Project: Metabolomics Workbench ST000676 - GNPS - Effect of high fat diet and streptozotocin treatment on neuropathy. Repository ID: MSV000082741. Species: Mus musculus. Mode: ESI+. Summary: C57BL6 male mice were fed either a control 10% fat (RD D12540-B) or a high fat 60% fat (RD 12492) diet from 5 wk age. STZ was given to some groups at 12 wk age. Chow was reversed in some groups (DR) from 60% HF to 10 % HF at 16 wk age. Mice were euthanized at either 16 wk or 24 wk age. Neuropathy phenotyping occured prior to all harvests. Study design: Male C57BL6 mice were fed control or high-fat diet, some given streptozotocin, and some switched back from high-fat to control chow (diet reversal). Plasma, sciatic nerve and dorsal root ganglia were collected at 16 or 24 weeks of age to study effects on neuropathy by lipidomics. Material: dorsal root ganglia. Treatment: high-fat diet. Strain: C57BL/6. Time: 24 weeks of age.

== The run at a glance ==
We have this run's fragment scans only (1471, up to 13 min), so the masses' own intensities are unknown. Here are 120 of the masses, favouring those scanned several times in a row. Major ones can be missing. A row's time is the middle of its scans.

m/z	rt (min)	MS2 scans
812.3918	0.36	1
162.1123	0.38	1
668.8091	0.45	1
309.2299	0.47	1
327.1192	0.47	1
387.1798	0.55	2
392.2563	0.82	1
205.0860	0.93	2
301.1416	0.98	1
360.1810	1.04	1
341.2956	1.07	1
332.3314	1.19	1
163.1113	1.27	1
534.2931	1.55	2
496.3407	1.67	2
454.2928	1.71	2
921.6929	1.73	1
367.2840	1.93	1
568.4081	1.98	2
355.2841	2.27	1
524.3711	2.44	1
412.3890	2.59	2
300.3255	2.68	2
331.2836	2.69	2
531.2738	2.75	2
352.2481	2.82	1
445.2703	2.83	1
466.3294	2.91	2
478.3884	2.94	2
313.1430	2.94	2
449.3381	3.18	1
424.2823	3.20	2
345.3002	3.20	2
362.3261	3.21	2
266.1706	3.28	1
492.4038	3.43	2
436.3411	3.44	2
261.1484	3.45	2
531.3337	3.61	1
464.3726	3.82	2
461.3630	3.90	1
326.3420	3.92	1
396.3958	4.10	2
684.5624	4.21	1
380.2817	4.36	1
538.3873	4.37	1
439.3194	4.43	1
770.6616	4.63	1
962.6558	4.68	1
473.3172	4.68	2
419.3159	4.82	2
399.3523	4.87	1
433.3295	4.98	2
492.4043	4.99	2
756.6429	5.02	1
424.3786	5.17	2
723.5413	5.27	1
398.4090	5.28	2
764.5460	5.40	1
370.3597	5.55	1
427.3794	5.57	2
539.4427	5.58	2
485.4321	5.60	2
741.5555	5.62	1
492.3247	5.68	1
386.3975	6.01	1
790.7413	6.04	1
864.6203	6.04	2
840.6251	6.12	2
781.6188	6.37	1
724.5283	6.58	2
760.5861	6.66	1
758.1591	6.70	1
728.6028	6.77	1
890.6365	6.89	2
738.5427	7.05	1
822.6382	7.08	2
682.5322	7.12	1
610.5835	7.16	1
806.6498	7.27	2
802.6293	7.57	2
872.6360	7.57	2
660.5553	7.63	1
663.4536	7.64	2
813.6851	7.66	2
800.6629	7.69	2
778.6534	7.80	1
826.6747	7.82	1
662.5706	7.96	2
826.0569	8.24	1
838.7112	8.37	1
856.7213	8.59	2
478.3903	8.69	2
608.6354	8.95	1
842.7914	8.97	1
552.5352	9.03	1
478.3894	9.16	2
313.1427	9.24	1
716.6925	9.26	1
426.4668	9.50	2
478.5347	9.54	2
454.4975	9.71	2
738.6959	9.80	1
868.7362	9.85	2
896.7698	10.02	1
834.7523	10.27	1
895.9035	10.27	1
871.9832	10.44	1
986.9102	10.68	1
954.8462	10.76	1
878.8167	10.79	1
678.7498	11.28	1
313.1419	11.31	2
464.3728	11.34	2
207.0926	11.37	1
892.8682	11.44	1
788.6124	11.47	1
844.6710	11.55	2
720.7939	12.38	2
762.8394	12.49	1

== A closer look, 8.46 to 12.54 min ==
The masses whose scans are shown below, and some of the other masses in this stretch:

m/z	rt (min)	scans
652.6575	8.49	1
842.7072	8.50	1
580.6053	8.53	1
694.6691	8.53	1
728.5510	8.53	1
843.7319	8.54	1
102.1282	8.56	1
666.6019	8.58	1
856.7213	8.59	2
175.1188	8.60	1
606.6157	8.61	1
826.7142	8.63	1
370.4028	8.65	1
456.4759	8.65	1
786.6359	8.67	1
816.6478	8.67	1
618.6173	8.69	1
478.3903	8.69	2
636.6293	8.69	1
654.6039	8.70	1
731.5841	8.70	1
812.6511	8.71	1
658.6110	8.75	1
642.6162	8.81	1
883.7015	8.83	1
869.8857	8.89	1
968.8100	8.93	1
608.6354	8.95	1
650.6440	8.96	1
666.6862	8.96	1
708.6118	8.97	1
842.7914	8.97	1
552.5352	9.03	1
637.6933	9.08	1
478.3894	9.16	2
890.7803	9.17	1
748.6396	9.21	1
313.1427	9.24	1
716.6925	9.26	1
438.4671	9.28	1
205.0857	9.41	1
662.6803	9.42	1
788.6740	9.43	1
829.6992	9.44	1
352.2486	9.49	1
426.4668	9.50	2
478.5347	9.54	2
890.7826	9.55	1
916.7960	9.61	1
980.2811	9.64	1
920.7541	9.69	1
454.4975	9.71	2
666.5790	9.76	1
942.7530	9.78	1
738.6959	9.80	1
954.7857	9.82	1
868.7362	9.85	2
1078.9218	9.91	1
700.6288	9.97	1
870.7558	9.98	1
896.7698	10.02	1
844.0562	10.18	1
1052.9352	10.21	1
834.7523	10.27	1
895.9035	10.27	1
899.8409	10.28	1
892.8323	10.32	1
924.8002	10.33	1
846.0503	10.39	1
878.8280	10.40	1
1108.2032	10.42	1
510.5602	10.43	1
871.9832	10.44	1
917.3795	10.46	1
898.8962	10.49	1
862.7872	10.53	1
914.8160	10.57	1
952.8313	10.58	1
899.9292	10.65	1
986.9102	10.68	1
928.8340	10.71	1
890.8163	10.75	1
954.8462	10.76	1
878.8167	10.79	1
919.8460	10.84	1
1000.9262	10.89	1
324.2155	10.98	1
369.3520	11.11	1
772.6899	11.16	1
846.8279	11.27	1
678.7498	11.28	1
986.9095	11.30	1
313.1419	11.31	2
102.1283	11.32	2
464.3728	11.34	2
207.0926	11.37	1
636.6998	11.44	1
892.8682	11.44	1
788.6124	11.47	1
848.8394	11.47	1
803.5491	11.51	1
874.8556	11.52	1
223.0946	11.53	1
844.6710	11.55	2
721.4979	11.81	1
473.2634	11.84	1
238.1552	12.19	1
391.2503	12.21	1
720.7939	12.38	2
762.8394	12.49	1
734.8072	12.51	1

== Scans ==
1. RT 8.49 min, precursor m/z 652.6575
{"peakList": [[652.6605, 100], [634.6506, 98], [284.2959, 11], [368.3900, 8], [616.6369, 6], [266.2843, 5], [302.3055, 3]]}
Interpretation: [M+H]+ of Cer 42:0;O2, C42H85NO3; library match, given at the level the spectrum supports.
Assigned peaks: 652.6605 precursor; 634.6506 C42H84NO2+ (loss of H2O); 616.6369 C42H82NO+ (loss of 2 H2O); 368.3900 C24H50NO+; 302.3055 C18H40NO2+; 284.2959 C18H38NO+; 266.2843 C18H36N+

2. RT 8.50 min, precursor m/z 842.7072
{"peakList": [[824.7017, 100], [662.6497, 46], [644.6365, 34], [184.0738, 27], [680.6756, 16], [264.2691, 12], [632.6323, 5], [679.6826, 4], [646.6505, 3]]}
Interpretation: Ion C49H96NO9+, likely [M+H]+ of C49H95NO9; structure open. Likely class: Sphingolipids.
Assigned peaks: 824.7017 C49H94NO8+ (loss of H2O); 644.6365 C43H82NO2+; 632.6323 C42H82NO2+; 264.2691 C18H34N+

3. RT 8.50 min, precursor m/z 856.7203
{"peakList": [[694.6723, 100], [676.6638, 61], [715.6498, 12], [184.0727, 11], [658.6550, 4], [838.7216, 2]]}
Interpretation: Lipid HexCer 44:0;O4 (C50H99NO10, [M+H-H2O]+); chains and positions are not fixed.
Assigned peaks: 715.6498 C43H87O7+; 694.6723 C44H88NO4+; 676.6638 C44H86NO3+

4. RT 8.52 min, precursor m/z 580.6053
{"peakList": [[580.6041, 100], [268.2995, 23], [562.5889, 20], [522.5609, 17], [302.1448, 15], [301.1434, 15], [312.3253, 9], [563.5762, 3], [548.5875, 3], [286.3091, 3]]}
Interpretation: Ion C38H78NO2+, likely [M+H]+ of C38H77NO2; structure open. This scan alone may not settle the call.
Assigned peaks: 580.6041 precursor; 563.5762 C38H75O2+ (loss of NH3); 562.5889 C38H76NO+ (loss of H2O); 522.5609 C35H72NO+ (loss of C3H6O); 312.3253 C20H42NO+; 286.3091 C18H40NO+; 268.2995 C18H38N+
Possible structures for C38H77NO2 [M+H]+ (probability): 0.23 N-[(2S,3R)-3-hydroxyoctadecan-2-yl]icosanamide, CCCCCCCCCCCCCCCCCCCC(=O)NC(C)C(O)CCCCCCCCCCCCCCC; 0.08 N-(1-hydroxyoctadecan-2-yl)icosanamide, CCCCCCCCCCCCCCCCCCCC(=O)NC(CO)CCCCCCCCCCCCCCCC; 0.69 none of these

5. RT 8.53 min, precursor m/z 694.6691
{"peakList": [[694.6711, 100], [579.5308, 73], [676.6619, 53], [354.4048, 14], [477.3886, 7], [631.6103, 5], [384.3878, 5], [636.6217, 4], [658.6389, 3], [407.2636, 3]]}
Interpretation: Tentatively the lipid Cer 44:1;O3 (C44H87NO4, [M+H]+). This scan alone may not settle the call.
Assigned peaks: 694.6711 precursor; 676.6619 C44H86NO3+ (loss of H2O); 579.5308 C37H71O4+

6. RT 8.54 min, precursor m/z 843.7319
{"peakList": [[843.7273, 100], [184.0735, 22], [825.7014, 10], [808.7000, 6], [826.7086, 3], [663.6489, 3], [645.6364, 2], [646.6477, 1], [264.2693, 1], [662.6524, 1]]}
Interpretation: SM 44:1;O2, C49H99N2O6P, [M+H]+; sphingomyelin by its class-specific fragments. Sum composition; the individual chains are not resolved.
Assigned peaks: 843.7273 precursor; 826.7086 C49H97NO6P+ (loss of NH3); 808.7000 C49H95NO5P+ (loss of H2O + NH3); 646.6477 C43H84NO2+; 645.6364 C47H81+; 264.2693 C18H34N+; 184.0735 C5H15NO4P+

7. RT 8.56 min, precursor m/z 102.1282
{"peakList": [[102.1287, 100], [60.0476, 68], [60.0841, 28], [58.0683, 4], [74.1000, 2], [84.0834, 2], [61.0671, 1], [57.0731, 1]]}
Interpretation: Best ion formula, uncertain: C6H16N+.

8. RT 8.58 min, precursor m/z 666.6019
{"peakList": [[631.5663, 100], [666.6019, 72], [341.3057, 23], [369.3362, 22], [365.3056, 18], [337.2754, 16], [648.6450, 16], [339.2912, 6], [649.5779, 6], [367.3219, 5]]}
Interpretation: Level 3: DG 38:2 | C41H76O5 | [M+NH4]+.
Assigned peaks: 666.6019 precursor; 649.5779 C41H77O5+ (loss of NH3); 631.5663 C41H75O4+ (loss of H2O + NH3); 369.3362 C23H45O3+; 367.3219 C23H43O3+; 365.3056 C23H41O3+; 341.3057 C21H41O3+; 339.2912 C21H39O3+; 337.2754 C21H37O3+

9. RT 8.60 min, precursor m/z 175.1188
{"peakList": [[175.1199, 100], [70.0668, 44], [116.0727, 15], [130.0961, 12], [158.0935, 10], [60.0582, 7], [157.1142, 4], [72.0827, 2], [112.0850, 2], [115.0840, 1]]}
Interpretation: The ion is C6H15N4O2+. This scan alone may not settle the call.

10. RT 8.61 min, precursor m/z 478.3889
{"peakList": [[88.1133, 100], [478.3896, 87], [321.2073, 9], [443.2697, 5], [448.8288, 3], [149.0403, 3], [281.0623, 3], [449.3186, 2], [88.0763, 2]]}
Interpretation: Best ion formula, uncertain: C29H52NO4+. This scan alone may not settle the call.

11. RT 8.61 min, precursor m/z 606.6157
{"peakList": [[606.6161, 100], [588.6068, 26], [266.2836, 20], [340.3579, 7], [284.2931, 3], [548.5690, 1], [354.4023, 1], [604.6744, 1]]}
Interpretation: The ion is C40H80NO2+. Likely class: Sphingolipids.
Assigned peaks: 606.6161 precursor; 588.6068 C40H78NO+ (loss of H2O); 340.3579 C22H46NO+; 284.2931 C18H38NO+; 266.2836 C18H36N+

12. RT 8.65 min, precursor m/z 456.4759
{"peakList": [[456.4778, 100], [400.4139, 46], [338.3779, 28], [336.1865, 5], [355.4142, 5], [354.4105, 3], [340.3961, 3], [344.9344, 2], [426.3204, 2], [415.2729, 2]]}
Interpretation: The ion is C29H62NO2+.
Assigned peaks: 456.4778 precursor; 400.4139 C25H54NO2+ (loss of C4H8); 354.4105 C24H52N+; 340.3961 C23H50N+; 338.3779 C23H48N+

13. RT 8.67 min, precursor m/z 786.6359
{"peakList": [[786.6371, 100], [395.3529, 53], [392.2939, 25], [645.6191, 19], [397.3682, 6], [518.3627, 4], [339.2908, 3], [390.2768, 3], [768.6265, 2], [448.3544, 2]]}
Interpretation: Ion C45H89NO7P+, likely [M+H]+ of C45H88NO7P; structure open. Likely class: Glycerophospholipids.
Assigned peaks: 786.6371 precursor; 768.6265 C45H87NO6P+ (loss of H2O); 645.6191 C43H81O3+; 518.3627 C27H53NO6P+; 448.3544 C24H51NO4P+; 397.3682 C25H49O3+; 395.3529 C25H47O3+; 339.2908 C21H39O3+

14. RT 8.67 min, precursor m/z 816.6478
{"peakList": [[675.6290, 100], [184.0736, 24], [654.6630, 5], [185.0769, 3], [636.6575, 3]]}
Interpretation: The ion is best explained as C46H91NO8P+.
Assigned peaks: 675.6290 C44H83O4+; 184.0736 C5H15NO4P+

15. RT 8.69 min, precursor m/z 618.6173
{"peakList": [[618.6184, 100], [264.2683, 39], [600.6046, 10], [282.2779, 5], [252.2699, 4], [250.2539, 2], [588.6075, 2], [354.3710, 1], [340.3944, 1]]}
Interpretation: The ion is C41H80NO2+. Likely class: Sphingolipids.
Assigned peaks: 618.6184 precursor; 600.6046 C41H78NO+ (loss of H2O); 588.6075 C40H78NO+ (loss of CH2O); 282.2779 C18H36NO+; 264.2683 C18H34N+; 252.2699 C17H34N+; 250.2539 C17H32N+

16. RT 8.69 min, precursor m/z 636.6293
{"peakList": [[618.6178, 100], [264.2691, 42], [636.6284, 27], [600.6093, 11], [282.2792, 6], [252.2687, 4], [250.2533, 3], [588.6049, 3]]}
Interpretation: Fragments are those of a ceramide. Mass fits Cer 18:1;O2/23:0, C41H81NO3, as [M+H]+. Double-bond positions are not determined.
Assigned peaks: 636.6284 precursor; 618.6178 C41H80NO2+ (loss of H2O); 600.6093 C41H78NO+ (loss of 2 H2O); 282.2792 C18H36NO+; 264.2691 C18H34N+

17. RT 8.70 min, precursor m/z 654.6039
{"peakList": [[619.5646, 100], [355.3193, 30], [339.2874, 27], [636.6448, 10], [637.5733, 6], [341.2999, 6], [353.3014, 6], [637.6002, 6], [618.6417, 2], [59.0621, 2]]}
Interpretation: diacylglycerol; DG 18:1_19:0; C40H76O5; [M+NH4]+. Chain lengths come from the fragments; sn-positions and double-bond positions are open.
Assigned peaks: 637.5733 C40H77O5+ (loss of NH3); 619.5646 C40H75O4+ (loss of H2O + NH3); 355.3193 C22H43O3+; 339.2874 C21H39O3+

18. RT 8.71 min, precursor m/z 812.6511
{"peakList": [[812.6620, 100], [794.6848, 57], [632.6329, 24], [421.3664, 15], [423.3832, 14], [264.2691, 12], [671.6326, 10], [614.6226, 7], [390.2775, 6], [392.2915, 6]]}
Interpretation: The ion is C47H91NO7P+.
Assigned peaks: 812.6620 precursor; 671.6326 C45H83O3+; 632.6329 C42H82NO2+; 614.6226 C42H80NO+; 423.3832 C27H51O3+; 421.3664 C27H49O3+; 392.2915 C20H43NO4P+; 264.2691 C18H34N+

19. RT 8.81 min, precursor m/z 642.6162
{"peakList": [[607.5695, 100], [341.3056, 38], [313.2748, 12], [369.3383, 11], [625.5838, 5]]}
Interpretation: Best ion formula, uncertain: C41H81NNaO2+. Another ion of the same compound would help confirm this.

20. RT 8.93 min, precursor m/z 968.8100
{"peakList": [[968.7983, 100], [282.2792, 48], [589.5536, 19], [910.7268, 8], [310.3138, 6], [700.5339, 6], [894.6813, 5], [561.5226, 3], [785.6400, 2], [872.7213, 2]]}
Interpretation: Ion C57H111NO8P+, likely [M+H]+ of C57H110NO8P; structure open.
Assigned peaks: 968.7983 precursor; 910.7268 C53H101NO8P+ (loss of C4H10); 872.7213 C54H99NO5P+; 785.6400 C46H90O7P+; 589.5536 C39H73O3+; 561.5226 C37H69O3+; 282.2792 C18H36NO+
Possible structures for C57H110NO8P [M+H]+ (probability): 0.52 CCCCCCCCC=CCCCCCCCC(=O)OC(COC=CCCCCCCCCCCCCCCCC)COP(=O)(O)OCCNC(=O)CCCCCCCCCCCCCCC; 0.48 none of these

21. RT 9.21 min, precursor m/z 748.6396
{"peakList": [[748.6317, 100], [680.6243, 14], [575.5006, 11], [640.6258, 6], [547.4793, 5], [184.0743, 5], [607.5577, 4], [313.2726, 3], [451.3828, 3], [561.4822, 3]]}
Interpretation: Unknown.

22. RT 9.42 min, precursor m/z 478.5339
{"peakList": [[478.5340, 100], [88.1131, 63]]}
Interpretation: Best ion formula, uncertain: C33H68N+.
Assigned peaks: 478.5340 precursor; 88.1131 C5H14N+

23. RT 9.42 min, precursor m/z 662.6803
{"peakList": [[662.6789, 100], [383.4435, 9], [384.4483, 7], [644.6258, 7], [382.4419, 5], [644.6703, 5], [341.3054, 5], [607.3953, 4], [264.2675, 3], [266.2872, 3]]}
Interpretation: Best ion formula, uncertain: C44H88NO2+.

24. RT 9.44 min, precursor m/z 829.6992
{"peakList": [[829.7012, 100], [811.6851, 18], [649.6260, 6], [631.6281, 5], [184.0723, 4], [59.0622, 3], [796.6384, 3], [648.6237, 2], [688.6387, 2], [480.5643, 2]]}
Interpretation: Best ion formula, uncertain: C51H93N2O6+. Another ion of the same compound would help confirm this.

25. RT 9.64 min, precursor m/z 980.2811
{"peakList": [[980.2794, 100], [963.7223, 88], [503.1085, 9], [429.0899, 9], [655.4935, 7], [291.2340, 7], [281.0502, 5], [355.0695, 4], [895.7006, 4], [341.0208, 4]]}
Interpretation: Likely siloxane background ion. This scan alone may not settle the call.

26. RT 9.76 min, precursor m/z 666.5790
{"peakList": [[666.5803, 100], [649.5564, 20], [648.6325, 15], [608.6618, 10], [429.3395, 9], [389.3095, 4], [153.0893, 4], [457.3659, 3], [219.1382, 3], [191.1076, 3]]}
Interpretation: Likely inorganic or metal-containing ion. This scan alone may not settle the call.

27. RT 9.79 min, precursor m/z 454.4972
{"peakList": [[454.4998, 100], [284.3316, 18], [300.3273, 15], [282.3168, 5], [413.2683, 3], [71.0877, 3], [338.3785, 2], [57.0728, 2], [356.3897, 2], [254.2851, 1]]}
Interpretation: Ion C30H64NO+, likely [M]+ of C30H64NO; structure open.
Assigned peaks: 454.4998 precursor; 356.3897 C23H50NO+ (loss of C7H14); 338.3785 C23H48N+; 300.3273 C19H42NO+; 284.3316 C19H42N+; 282.3168 C19H40N+; 254.2851 C17H36N+

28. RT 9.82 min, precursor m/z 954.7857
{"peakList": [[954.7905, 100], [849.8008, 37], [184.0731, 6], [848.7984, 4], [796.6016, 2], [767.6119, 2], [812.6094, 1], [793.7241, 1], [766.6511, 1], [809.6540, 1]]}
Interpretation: Tentatively the lipid PC 48:2 (C56H109NO8P, [M]+).
Assigned peaks: 954.7905 precursor; 848.7984 C54H107NO3P+; 184.0731 C5H15NO4P+

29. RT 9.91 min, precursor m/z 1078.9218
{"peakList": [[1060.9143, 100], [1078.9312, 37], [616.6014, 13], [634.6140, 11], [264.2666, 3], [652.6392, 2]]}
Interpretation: Ion C65H124NO10+, likely [M+H]+ of C65H123NO10; structure open.
Assigned peaks: 1078.9312 precursor; 1060.9143 C65H122NO9+ (loss of H2O); 634.6140 C41H80NO3+; 616.6014 C41H78NO2+
Possible structures for C65H123NO10 [M+H]+ (probability): 0.23 CCCCCCC=CCCCCCCCCCC(=O)OC1C(OCC(NC(=O)C(O)CCCCCCCCCCCCCCCCCCCCCC)C(O)C=CCCCCCCCCCCCC)OC(CO)C(O)C1O; 0.03 CCCCCCCCC=CCCCCCCCC(=O)OC1C(OCC(NC(=O)C(O)CCCCCCCCCCCCCCCCCCCCC)C(O)C=CCCCCCCCCCCCCC)OC(CO)C(O)C1O (in silico); 0.74 none of these

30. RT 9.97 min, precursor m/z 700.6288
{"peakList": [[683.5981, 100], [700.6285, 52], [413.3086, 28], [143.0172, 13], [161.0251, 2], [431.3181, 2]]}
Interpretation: Tentatively octadecyl 3-(3-octadecoxy-3-oxopropyl)sulfanylpropanoate, CCCCCCCCCCCCCCCCCCOC(=O)CCSCCC(=O)OCCCCCCCCCCCCCCCCCC or a related isomer (C42H82O4S, [M+NH4]+).
Assigned peaks: 700.6285 precursor; 683.5981 C42H83O4S+ (loss of NH3); 143.0172 C6H7O2S+

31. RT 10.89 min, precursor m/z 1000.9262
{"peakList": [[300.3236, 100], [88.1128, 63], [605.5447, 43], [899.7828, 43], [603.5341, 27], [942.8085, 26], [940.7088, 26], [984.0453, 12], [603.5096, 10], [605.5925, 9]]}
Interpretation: Best ion formula, uncertain: C64H122NO6+. This scan alone may not settle the call.

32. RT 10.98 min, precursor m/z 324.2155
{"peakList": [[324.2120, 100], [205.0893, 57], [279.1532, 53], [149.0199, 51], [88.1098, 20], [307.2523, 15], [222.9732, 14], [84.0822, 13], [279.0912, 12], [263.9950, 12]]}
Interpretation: Best ion formula, uncertain: C18H30NO4+. This spectrum alone may not be enough to confirm it.

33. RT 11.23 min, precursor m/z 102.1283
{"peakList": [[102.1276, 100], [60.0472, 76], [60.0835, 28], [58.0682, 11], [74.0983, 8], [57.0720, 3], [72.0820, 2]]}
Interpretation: Best ion formula, uncertain: C6H16N+.

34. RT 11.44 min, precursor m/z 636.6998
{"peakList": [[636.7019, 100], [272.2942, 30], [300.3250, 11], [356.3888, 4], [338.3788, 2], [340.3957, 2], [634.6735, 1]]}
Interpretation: Ranked ion formulas (unconfirmed): C43H90NO+ 0.88. If C43H90NO+: fragment formulas: 356.3888 C23H50NO+, 340.3957 C23H50N+, 338.3788 C23H48N+, 300.3250 C19H42NO+, 272.2942 C17H38NO+.

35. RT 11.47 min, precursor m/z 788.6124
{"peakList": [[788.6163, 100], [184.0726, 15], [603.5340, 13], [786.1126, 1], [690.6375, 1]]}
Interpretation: Ion C44H87NO8P+, likely [M+H]+ of C44H86NO8P; structure open.
Assigned peaks: 788.6163 precursor; 603.5340 C39H71O4+; 184.0726 C5H15NO4P+

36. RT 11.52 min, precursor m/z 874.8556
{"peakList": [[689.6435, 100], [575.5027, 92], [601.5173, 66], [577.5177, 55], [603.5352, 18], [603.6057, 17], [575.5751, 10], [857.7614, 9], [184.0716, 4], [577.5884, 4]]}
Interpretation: Best ion formula, uncertain: C57H112NO4+. Another ion of the same compound would help confirm this.
Assigned peaks: 689.6435 C45H85O4+; 603.6057 C41H79O2+; 577.5884 C39H77O2+; 577.5177 C37H69O4+; 575.5751 C39H75O2+

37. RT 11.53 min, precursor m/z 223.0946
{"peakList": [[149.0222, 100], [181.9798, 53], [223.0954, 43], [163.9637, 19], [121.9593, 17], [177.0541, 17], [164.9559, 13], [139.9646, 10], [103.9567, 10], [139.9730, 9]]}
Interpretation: Best ion formula, uncertain: C12H15O4+. Another ion of the same compound would help confirm this.

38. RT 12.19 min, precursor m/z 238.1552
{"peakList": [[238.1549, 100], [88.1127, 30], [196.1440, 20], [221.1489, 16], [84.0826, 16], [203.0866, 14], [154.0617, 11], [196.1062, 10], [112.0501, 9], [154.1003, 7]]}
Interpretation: Losses from the precursor: C2H2O to 196.1440. Low-mass fragments fit 88.1127 C5H14N+.

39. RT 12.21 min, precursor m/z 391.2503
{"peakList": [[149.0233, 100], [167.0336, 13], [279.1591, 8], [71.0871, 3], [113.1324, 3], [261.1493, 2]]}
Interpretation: Ranked ion formulas (unconfirmed): C23H35O5+ 0.17.

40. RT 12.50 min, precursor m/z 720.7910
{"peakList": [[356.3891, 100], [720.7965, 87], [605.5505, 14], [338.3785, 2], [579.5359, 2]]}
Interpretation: Ranked ion formulas (unconfirmed): C49H102NO+ 0.48.

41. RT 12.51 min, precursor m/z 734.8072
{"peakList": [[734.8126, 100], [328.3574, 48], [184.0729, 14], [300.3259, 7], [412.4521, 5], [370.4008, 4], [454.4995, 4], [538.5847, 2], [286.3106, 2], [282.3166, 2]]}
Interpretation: Ranked ion formulas (unconfirmed): C50H104NO+ 0.26.

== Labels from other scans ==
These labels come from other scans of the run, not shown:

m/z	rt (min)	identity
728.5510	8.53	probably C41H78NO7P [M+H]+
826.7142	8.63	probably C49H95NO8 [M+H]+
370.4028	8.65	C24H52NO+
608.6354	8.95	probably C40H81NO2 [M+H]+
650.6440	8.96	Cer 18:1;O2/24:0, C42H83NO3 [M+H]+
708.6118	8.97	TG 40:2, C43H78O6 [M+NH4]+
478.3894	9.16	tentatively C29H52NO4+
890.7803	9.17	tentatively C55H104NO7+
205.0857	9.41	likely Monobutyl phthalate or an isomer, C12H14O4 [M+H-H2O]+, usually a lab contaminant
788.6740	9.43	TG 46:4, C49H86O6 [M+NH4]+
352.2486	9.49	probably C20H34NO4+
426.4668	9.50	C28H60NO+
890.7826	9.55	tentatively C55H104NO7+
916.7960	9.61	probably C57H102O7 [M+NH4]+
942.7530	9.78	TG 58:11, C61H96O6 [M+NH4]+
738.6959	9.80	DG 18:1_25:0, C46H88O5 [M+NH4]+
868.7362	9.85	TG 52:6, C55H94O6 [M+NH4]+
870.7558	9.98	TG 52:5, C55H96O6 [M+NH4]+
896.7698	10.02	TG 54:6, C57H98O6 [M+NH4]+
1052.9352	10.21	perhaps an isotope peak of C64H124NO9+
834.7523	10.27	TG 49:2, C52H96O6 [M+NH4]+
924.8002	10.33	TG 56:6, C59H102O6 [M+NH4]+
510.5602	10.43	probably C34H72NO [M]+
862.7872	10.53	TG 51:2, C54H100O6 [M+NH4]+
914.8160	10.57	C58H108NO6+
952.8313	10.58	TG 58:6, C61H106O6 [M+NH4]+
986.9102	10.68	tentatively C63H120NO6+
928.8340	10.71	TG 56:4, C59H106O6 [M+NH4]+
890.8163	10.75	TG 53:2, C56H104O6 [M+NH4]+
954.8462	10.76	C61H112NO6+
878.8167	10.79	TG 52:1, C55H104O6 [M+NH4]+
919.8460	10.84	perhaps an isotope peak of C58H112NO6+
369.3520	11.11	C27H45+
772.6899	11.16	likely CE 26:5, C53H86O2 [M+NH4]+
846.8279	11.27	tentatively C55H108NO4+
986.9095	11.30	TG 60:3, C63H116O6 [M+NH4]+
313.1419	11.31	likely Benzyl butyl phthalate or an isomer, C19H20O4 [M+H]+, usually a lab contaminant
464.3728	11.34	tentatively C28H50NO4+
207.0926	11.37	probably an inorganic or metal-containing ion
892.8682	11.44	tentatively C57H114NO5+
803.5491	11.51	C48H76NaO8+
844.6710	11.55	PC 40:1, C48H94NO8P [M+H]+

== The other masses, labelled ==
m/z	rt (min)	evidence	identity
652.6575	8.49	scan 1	putatively Cer 42:0;O2, C42H85NO3 [M+H]+
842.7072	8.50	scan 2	probably C49H95NO9 [M+H]+
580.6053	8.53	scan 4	probably C38H77NO2 [M+H]+
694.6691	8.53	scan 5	tentatively Cer 44:1;O3, C44H87NO4 [M+H]+
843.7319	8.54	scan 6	SM 44:1;O2, C49H99N2O6P [M+H]+
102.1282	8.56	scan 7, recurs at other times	tentatively C6H16N+ (perhaps background, or a peak's tail)
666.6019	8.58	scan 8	DG 38:2, C41H76O5 [M+NH4]+
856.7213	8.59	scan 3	HexCer 44:0;O4, C50H99NO10 [M+H-H2O]+
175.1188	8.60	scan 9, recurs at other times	probably C6H15N4O2+ (perhaps background, or a peak's tail)
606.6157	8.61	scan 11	C40H80NO2+
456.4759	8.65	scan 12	C29H62NO2+
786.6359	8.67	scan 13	probably C45H88NO7P [M+H]+
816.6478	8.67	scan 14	C46H91NO8P+
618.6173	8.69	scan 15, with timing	probably [M+H-H2O]+ of the molecule that gives 636.6293 (Cer 18:1;O2/23:0)
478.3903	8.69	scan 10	tentatively C29H52NO4+
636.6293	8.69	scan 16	Cer 18:1;O2/23:0, C41H81NO3 [M+H]+
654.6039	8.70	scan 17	DG 18:1_19:0, C40H76O5 [M+NH4]+
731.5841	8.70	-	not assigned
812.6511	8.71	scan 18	C47H91NO7P+
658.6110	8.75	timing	probably [M+Na]+ of the molecule that gives 636.6293 (Cer 18:1;O2/23:0)
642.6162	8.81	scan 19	tentatively C41H81NNaO2+
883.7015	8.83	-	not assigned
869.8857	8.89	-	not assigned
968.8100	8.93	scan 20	probably C57H110NO8P [M+H]+
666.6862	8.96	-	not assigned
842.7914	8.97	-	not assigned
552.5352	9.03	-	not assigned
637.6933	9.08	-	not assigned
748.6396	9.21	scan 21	not assigned
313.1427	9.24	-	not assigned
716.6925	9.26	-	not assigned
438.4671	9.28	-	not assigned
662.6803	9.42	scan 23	tentatively C44H88NO2+
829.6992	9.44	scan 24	tentatively C51H93N2O6+
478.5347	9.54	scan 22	tentatively C33H68N+
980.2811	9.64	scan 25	probably a siloxane background ion
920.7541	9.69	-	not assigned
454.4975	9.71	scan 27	probably C30H64NO [M]+
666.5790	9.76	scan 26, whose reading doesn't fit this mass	not assigned
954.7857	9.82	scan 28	tentatively PC 48:2, C56H109NO8P [M]+
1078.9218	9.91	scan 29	probably C65H123NO10 [M+H]+
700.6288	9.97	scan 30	tentatively octadecyl 3-(3-octadecoxy-3-oxopropyl)sulfanylpropanoate or an isomer, C42H82O4S [M+NH4]+, usually a lab contaminant
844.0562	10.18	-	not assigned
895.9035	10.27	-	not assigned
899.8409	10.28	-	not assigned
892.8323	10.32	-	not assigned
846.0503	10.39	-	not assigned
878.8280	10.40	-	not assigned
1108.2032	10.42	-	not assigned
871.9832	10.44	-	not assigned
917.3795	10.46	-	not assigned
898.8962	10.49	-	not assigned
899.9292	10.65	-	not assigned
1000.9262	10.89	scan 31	tentatively C64H122NO6+
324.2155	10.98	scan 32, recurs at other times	tentatively C18H30NO4+ (perhaps background, or a peak's tail)
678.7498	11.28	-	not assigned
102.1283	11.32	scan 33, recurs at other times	tentatively C6H16N+ (perhaps background, or a peak's tail)
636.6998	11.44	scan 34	not assigned
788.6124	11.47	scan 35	probably C44H86NO8P [M+H]+
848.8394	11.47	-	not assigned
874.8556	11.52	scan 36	tentatively C57H112NO4+
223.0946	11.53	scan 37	tentatively C12H15O4+
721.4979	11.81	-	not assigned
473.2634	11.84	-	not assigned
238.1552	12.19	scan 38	not assigned
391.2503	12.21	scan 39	not assigned
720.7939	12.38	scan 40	not assigned
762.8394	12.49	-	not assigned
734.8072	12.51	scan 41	not assigned

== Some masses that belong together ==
- At 8.69 min, 3 masses probably come from one molecule, Cer 18:1;O2/23:0 (C41H81NO3): 636.6293 [M+H]+, 658.6110 [M+Na]+ and 618.6173 [M+H-H2O]+.